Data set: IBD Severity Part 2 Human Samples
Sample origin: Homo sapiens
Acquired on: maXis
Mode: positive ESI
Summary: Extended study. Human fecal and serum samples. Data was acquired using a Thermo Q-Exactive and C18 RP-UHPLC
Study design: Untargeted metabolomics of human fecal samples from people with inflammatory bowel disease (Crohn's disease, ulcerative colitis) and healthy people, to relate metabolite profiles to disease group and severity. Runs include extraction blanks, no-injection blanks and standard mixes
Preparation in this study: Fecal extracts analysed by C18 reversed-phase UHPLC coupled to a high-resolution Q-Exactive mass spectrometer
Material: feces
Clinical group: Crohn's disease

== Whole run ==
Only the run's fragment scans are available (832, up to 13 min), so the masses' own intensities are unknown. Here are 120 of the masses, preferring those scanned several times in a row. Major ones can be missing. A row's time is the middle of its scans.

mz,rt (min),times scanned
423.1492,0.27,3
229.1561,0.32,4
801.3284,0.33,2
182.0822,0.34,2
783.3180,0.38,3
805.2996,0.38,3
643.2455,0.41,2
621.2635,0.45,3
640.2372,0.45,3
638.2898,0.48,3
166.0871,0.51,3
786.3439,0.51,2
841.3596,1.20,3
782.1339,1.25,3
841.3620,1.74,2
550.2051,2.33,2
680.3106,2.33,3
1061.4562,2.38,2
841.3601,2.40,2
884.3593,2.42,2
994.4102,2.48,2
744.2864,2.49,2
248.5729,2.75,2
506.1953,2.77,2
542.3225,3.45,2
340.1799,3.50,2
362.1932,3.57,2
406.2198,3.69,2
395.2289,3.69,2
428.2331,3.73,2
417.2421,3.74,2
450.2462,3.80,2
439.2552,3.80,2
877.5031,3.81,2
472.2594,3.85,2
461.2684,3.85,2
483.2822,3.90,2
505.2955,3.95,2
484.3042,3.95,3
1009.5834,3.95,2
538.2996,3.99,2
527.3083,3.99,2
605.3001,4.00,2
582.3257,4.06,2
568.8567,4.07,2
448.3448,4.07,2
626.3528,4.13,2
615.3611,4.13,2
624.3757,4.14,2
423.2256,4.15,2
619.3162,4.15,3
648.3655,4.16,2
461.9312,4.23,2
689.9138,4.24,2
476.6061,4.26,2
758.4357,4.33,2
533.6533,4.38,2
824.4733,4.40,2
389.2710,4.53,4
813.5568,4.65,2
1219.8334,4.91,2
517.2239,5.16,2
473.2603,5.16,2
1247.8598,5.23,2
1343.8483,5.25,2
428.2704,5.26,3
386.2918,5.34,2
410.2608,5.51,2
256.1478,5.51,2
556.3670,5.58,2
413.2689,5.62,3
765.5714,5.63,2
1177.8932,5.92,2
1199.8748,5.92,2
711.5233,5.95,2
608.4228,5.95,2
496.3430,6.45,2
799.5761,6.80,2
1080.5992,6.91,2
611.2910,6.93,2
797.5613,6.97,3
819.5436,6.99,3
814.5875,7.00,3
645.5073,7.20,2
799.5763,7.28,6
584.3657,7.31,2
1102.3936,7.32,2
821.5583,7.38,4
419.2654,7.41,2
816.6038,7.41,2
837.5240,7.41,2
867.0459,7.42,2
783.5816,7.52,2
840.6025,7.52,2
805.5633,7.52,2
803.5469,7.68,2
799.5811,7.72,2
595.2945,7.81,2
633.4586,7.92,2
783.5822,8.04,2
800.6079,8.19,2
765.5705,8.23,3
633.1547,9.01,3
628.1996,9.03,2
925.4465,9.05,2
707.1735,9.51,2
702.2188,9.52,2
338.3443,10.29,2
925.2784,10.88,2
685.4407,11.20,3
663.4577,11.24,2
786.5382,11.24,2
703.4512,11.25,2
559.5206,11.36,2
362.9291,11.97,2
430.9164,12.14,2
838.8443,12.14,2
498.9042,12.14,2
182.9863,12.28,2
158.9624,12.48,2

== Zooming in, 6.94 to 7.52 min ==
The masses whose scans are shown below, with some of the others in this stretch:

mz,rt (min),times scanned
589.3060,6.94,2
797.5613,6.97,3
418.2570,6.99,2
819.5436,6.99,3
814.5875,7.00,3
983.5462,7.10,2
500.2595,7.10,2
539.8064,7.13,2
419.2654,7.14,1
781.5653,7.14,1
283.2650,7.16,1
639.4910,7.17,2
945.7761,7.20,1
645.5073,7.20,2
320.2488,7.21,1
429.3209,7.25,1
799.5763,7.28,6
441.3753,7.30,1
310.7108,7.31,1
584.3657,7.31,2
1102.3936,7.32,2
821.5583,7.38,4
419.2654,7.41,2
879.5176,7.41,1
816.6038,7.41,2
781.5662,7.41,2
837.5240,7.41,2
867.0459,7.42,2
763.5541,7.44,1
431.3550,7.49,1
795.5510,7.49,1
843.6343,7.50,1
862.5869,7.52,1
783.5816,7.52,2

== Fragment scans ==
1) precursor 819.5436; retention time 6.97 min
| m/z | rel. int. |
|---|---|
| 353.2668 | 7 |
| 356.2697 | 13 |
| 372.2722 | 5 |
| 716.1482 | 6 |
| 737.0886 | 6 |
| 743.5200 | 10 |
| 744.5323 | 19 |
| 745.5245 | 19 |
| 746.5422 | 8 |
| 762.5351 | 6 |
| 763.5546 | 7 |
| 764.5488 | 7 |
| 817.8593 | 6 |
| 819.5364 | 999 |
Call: Tentative composition C48H76NaO9+. A better scan would help confirm this.
Structure candidates for C48H76O9 [M+Na]+, most likely first:
  CCCCCC1CCCC12CCC(C1(C)CCC(O)C3(C(O)CCC(C)CCCc4ccccc4)C1C(OC(=O)CO)CC(C)C3(O)CCC(=CC(=O)O)CO)C2 (in silico) 0.11
  something else 0.89

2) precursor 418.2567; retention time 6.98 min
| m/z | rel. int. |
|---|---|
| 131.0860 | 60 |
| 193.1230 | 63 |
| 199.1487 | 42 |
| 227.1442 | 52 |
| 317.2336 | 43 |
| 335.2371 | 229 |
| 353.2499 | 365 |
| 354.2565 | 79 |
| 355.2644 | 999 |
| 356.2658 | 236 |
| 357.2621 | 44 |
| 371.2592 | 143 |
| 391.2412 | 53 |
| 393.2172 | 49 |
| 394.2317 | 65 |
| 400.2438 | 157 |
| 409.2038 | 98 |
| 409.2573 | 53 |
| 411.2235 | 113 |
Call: Mass differences fit H2O to 400.2438. By mass alone: 131.0860 C10H11+. Formula candidates: C21H41NO3PS+, score 0.14. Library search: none.

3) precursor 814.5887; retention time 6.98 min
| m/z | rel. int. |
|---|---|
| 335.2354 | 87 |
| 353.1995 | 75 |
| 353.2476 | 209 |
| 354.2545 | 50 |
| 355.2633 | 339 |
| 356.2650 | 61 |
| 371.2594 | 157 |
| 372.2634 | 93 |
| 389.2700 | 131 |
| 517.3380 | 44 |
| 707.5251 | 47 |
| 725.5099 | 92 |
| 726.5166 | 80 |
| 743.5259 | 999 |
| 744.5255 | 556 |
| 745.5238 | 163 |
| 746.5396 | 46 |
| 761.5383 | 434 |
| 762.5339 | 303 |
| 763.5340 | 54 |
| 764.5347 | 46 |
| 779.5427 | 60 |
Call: Tentative composition C48H80NO9+. Another ion of the same compound would help confirm this.

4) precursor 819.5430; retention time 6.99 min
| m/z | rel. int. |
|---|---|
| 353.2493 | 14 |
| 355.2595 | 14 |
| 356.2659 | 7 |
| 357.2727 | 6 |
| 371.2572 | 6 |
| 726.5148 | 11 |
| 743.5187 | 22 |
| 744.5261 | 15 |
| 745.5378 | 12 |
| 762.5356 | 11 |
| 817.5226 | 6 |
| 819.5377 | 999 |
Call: Mass differences fit C2H2O3 to 745.5378. Tentative composition C48H76NaO9+. Class: Prenol lipids.
Structure candidates for C48H76O9 [M+Na]+, most likely first:
  CCCCCC1CCCC12CCC(C1(C)CCC(O)C3(C(O)CCC(C)CCCc4ccccc4)C1C(OC(=O)CO)CC(C)C3(O)CCC(=CC(=O)O)CO)C2 (in silico) 0.18
  something else 0.82

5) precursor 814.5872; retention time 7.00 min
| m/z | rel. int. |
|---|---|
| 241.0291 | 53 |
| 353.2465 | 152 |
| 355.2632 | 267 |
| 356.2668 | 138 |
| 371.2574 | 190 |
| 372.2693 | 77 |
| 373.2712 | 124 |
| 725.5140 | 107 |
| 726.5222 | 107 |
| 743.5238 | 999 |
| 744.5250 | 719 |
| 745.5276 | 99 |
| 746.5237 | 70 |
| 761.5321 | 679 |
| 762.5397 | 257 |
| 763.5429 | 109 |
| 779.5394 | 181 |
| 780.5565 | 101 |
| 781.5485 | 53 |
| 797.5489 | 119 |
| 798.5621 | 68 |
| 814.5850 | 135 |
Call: Tentative composition C48H80NO9+. Another ion of the same compound would help confirm this.

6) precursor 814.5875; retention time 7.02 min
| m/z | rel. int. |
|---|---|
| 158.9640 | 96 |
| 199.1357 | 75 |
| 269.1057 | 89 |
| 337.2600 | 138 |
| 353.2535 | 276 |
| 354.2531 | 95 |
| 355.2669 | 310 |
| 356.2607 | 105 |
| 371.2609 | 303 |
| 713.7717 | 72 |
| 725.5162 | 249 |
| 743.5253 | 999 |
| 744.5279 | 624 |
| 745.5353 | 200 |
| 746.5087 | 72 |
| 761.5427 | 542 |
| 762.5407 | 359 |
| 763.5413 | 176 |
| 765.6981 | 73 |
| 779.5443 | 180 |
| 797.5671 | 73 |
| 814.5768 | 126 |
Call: Mass differences fit H2O + NH3 to 779.5443. Tentative composition C48H80NO9+. Another ion of the same compound would help confirm this.

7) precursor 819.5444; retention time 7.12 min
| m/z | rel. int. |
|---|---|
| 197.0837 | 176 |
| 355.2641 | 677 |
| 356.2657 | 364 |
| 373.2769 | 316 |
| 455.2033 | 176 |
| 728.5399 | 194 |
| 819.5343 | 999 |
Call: Tentative composition C48H76NaO9+. A better scan would help confirm this.
Structure candidates for C48H76O9 [M+Na]+, most likely first:
  CCCCCC1CCCC12CCC(C1(C)CCC(O)C3(C(O)CCC(C)CCCc4ccccc4)C1C(OC(=O)CO)CC(C)C3(O)CCC(=CC(=O)O)CO)C2 (in silico) 0.11
  something else 0.89

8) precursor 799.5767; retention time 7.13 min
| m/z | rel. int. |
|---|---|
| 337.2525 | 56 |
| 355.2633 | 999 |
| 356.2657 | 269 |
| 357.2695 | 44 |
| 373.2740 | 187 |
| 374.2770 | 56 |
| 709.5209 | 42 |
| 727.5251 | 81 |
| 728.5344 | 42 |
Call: Assigned ions: 709.5209 C48H69O4+, 373.2740 C24H37O3+, 355.2633 C24H35O2+, 337.2525 C24H33O+. [M+H]+ of C48H78O9; a weak lead is CC(CCC(=O)OC1CCC2(C)C(C1)CC(O)C1C2CC(O)C2(C)C(C(C)CCC(=O)O)CCC12)C1CCC2C3C(O)CC4CC(O)CCC4(C)C3CC(O)C12C or something close to it.
Structure candidates for C48H78O9 [M+H]+, most likely first:
  CC(CCC(=O)OC1CCC2(C)C(C1)CC(O)C1C2CC(O)C2(C)C(C(C)CCC(=O)O)CCC12)C1CCC2C3C(O)CC4CC(O)CCC4(C)C3CC(O)C12C 0.38
  CC(CCC(=O)OC(=O)CCC(C)C1CCC2C3C(O)CC4CC(O)CCC4(C)C3CC(O)C12C)C1CCC2C3C(O)CC4CC(O)CCC4(C)C3CC(O)C12C 0.32
  something else 0.30

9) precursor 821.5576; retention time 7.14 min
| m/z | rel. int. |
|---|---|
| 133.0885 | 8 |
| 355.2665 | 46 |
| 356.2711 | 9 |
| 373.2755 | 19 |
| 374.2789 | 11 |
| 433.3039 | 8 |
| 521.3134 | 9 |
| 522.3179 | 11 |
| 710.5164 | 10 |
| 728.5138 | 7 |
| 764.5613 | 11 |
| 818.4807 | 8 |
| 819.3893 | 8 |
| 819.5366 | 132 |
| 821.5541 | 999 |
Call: Tentative composition C48H78NaO9+. Another ion of the same compound would help confirm this.

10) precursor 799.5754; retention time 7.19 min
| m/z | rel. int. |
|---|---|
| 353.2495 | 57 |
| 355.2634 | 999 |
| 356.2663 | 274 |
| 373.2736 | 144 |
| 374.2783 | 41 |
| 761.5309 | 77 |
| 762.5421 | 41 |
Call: Fragment formulas: 373.2736 C24H37O3+, 355.2634 C24H35O2+. [M+H]+ of C48H78O9; a weak lead is CC(CCC(=O)OC1CCC2(C)C(C1)CC(O)C1C2CC(O)C2(C)C(C(C)CCC(=O)O)CCC12)C1CCC2C3C(O)CC4CC(O)CCC4(C)C3CC(O)C12C or something close to it.
Structure candidates for C48H78O9 [M+H]+, most likely first:
  CC(CCC(=O)OC1CCC2(C)C(C1)CC(O)C1C2CC(O)C2(C)C(C(C)CCC(=O)O)CCC12)C1CCC2C3C(O)CC4CC(O)CCC4(C)C3CC(O)C12C 0.38
  CC(CCC(=O)OC(=O)CCC(C)C1CCC2C3C(O)CC4CC(O)CCC4(C)C3CC(O)C12C)C1CCC2C3C(O)CC4CC(O)CCC4(C)C3CC(O)C12C 0.32
  something else 0.30

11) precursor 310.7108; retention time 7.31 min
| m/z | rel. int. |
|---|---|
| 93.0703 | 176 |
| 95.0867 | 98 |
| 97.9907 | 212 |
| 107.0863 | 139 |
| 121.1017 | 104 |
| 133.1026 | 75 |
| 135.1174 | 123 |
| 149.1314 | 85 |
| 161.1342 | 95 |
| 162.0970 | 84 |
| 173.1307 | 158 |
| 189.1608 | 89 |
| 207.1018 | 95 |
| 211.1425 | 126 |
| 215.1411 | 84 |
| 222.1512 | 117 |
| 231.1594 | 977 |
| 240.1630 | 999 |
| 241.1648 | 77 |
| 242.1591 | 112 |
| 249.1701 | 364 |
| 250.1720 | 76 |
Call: By mass alone: 93.0703 C7H9+. No formula scored well. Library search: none.

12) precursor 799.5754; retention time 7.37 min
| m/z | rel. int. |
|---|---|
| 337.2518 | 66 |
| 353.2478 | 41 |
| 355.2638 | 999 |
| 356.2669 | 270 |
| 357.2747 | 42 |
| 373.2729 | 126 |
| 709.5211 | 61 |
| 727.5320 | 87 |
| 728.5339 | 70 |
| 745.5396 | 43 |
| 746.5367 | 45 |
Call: Assigned ions: 745.5396 C48H73O6+, 727.5320 C48H71O5+, 373.2729 C24H37O3+, 355.2638 C24H35O2+, 353.2478 C24H33O2+, 337.2518 C24H33O+. [M+H]+ of C48H78O9; a weak lead is CC(CCC(=O)OC1CCC2(C)C(C1)CC(O)C1C2CC(O)C2(C)C(C(C)CCC(=O)O)CCC12)C1CCC2C3C(O)CC4CC(O)CCC4(C)C3CC(O)C12C or something close to it.
Structure candidates for C48H78O9 [M+H]+, most likely first:
  CC(CCC(=O)OC1CCC2(C)C(C1)CC(O)C1C2CC(O)C2(C)C(C(C)CCC(=O)O)CCC12)C1CCC2C3C(O)CC4CC(O)CCC4(C)C3CC(O)C12C 0.38
  CC(CCC(=O)OC(=O)CCC(C)C1CCC2C3C(O)CC4CC(O)CCC4(C)C3CC(O)C12C)C1CCC2C3C(O)CC4CC(O)CCC4(C)C3CC(O)C12C 0.32
  something else 0.30

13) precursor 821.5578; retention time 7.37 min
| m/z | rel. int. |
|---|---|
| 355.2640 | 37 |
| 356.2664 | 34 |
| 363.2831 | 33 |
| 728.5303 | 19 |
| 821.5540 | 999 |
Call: Tentative composition C48H78NaO9+. Another ion of the same compound would help confirm this.

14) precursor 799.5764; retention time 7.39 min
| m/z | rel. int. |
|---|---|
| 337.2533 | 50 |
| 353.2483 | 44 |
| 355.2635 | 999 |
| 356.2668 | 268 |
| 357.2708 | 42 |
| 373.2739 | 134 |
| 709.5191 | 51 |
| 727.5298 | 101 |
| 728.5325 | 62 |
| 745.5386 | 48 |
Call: Peaks explained: 373.2739 C24H37O3+, 355.2635 C24H35O2+. [M+H]+ of C48H78O9; a weak lead is CC(CCC(=O)OC1CCC2(C)C(C1)CC(O)C1C2CC(O)C2(C)C(C(C)CCC(=O)O)CCC12)C1CCC2C3C(O)CC4CC(O)CCC4(C)C3CC(O)C12C or something close to it.
Structure candidates for C48H78O9 [M+H]+, most likely first:
  CC(CCC(=O)OC1CCC2(C)C(C1)CC(O)C1C2CC(O)C2(C)C(C(C)CCC(=O)O)CCC12)C1CCC2C3C(O)CC4CC(O)CCC4(C)C3CC(O)C12C 0.38
  CC(CCC(=O)OC(=O)CCC(C)C1CCC2C3C(O)CC4CC(O)CCC4(C)C3CC(O)C12C)C1CCC2C3C(O)CC4CC(O)CCC4(C)C3CC(O)C12C 0.32
  something else 0.30

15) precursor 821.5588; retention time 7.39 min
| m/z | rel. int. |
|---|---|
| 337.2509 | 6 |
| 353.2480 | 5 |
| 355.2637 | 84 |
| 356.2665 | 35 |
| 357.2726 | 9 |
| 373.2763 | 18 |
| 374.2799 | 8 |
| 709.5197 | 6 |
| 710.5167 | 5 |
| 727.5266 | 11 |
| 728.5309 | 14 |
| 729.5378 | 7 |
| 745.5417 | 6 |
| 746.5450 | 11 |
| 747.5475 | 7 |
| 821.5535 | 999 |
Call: Ion C48H78NaO9+, likely [M+Na]+ of C48H78O9; structure open. Another ion of the same compound would help confirm this.

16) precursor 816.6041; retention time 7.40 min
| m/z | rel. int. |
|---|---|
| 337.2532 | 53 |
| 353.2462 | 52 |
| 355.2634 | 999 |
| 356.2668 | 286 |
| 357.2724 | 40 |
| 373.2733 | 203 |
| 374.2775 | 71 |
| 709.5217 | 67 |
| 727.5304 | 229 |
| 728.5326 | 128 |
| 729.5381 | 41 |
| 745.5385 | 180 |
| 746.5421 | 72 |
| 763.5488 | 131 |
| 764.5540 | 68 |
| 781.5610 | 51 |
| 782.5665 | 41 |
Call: Elutes with scan 15, and the two masses fit one molecule, C48H78O9, as [M+Na]+ there and [M+NH4]+ here. That would make the ion C48H82NO9+.
Structure candidates for C48H78O9 [M+NH4]+, most likely first:
  CC(CCC(=O)OC1CCC2(C)C(C1)CC(O)C1C2CC(O)C2(C)C(C(C)CCC(=O)O)CCC12)C1CCC2C3C(O)CC4CC(O)CCC4(C)C3CC(O)C12C 0.45
  CC(CCC(=O)OC(=O)CCC(C)C1CCC2C3C(O)CC4CC(O)CCC4(C)C3CC(O)C12C)C1CCC2C3C(O)CC4CC(O)CCC4(C)C3CC(O)C12C 0.09
  CC(CCC(=O)O)C1CCC2C3C(O)CC4CCCC(C5CC(O)CC6CC(O)C7C8CCC(C(C)CCC(=O)O)C8(C)C(O)CC7C65C)C4(C)C3CC(O)C12C 0.06
  something else 0.40

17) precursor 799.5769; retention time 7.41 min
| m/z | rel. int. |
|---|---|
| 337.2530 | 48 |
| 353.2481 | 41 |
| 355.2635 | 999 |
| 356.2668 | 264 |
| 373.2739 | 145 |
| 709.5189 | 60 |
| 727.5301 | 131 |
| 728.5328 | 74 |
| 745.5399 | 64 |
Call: Fragments: 745.5399 C48H73O6+, 727.5301 C48H71O5+, 709.5189 C48H69O4+, 373.2739 C24H37O3+, 355.2635 C24H35O2+, 337.2530 C24H33O+. [M+H]+ of C48H78O9; a weak lead is CC(CCC(=O)OC1CCC2(C)C(C1)CC(O)C1C2CC(O)C2(C)C(C(C)CCC(=O)O)CCC12)C1CCC2C3C(O)CC4CC(O)CCC4(C)C3CC(O)C12C or something close to it.
Structure candidates for C48H78O9 [M+H]+, most likely first:
  CC(CCC(=O)OC1CCC2(C)C(C1)CC(O)C1C2CC(O)C2(C)C(C(C)CCC(=O)O)CCC12)C1CCC2C3C(O)CC4CC(O)CCC4(C)C3CC(O)C12C 0.36
  CC(CCC(=O)OC(=O)CCC(C)C1CCC2C3C(O)CC4CC(O)CCC4(C)C3CC(O)C12C)C1CCC2C3C(O)CC4CC(O)CCC4(C)C3CC(O)C12C 0.07
  something else 0.57

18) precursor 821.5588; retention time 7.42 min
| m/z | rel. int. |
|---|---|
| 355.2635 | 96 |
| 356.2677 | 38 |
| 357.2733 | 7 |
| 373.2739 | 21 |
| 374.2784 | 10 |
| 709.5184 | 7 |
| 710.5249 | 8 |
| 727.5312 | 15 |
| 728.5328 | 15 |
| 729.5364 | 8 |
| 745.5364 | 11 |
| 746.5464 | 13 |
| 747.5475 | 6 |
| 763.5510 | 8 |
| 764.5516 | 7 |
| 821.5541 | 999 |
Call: Ion C48H78NaO9+, likely [M+Na]+ of C48H78O9; structure open. Another ion of the same compound would help confirm this.

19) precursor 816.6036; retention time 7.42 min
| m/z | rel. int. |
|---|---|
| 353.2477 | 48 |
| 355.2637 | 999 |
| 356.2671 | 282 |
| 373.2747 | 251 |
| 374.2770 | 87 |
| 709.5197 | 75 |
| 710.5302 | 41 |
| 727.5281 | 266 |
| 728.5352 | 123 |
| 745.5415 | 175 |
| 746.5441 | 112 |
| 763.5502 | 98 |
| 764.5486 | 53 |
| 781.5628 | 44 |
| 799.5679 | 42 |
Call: Elutes with scan 15, and the two masses fit one molecule, C48H78O9, as [M+Na]+ there and [M+NH4]+ here. The ion is then C48H82NO9+.
Structure candidates for C48H78O9 [M+NH4]+, most likely first:
  CC(CCC(=O)OC1CCC2(C)C(C1)CC(O)C1C2CC(O)C2(C)C(C(C)CCC(=O)O)CCC12)C1CCC2C3C(O)CC4CC(O)CCC4(C)C3CC(O)C12C 0.45
  CC(CCC(=O)OC(=O)CCC(C)C1CCC2C3C(O)CC4CC(O)CCC4(C)C3CC(O)C12C)C1CCC2C3C(O)CC4CC(O)CCC4(C)C3CC(O)C12C 0.09
  CC(CCC(=O)O)C1CCC2C3C(O)CC4CCCC(C5CC(O)CC6CC(O)C7C8CCC(C(C)CCC(=O)O)C8(C)C(O)CC7C65C)C4(C)C3CC(O)C12C 0.06
  something else 0.40

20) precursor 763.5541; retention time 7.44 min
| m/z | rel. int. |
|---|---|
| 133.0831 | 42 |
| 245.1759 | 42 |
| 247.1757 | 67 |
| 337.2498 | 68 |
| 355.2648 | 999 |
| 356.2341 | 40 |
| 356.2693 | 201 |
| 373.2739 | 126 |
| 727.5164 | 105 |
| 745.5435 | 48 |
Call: Tentative composition C48H75O7+. Another ion of the same compound would help confirm this.

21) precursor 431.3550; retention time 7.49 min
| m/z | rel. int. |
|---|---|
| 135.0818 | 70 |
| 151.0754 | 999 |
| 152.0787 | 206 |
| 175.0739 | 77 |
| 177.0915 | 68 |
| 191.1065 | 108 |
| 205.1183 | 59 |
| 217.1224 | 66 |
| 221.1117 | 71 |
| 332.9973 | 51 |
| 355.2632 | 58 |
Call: Tentative composition C28H47O3+. A better scan would help confirm this.
Structure candidates for C28H46O3 [M+H]+, most likely first:
  Cc1c(O)cc2c(c1C)OC(C)(C(=O)CCC(C)CCCC(C)CCCC(C)C)CC2 (in silico) 0.05
  Cc1c(O)cc2c(c1C)OC(C)(CCCC(C)CCCC(C)CCCC(C)C)CC2=O 0.04
  Cc1cc(O)c(C=O)c2c1OC(C)(CCCC(C)CCCC(C)CCCC(C)C)CC2 0.03
  something else 0.88

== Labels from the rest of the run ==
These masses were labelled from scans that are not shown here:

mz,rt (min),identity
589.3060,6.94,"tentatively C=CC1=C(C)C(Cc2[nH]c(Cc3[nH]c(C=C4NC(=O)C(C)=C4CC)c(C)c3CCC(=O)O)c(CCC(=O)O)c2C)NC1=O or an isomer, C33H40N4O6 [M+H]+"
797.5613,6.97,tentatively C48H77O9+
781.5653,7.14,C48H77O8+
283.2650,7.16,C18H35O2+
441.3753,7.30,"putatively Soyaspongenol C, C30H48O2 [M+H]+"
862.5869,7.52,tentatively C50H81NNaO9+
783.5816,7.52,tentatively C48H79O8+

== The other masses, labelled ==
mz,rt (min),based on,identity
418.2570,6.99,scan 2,unlabelled
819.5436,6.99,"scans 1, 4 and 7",tentatively C48H76NaO9+
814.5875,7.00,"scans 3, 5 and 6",tentatively C48H80NO9+
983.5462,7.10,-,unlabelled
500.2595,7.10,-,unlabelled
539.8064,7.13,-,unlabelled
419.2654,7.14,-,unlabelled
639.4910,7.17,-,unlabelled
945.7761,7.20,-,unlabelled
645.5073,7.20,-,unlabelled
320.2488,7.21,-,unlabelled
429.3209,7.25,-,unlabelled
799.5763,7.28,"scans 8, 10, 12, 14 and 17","tentatively CC(CCC(=O)OC1CCC2(C)C(C1)CC(O)C1C2CC(O)C2(C)C(C(C)CCC(=O)O)CCC12)C1CCC2C3C(O)CC4CC(O)CCC4(C)C3CC(O)C12C or an isomer, C48H78O9 [M+H]+"
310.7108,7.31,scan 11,unlabelled
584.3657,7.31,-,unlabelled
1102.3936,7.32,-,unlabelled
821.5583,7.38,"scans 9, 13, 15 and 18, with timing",probably [M+Na]+ of the molecule that gives 816.6038 (C48H78O9)
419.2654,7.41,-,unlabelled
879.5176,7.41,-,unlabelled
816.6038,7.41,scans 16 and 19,probably C48H78O9 [M+NH4]+
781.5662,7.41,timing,probably [M+H-H2O]+ of the molecule that gives 816.6038 (C48H78O9)
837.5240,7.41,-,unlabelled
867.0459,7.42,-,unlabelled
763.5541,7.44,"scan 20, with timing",probably [M+H-2H2O]+ of the molecule that gives 816.6038 (C48H78O9)
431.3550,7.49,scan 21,tentatively C28H47O3+
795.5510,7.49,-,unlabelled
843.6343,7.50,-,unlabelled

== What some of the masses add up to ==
- At 7.41 min, 4 masses probably come from one molecule, C48H78O9: 816.6038 [M+NH4]+, 821.5583 [M+Na]+, 781.5662 [M+H-H2O]+ and 763.5541 [M+H-2H2O]+.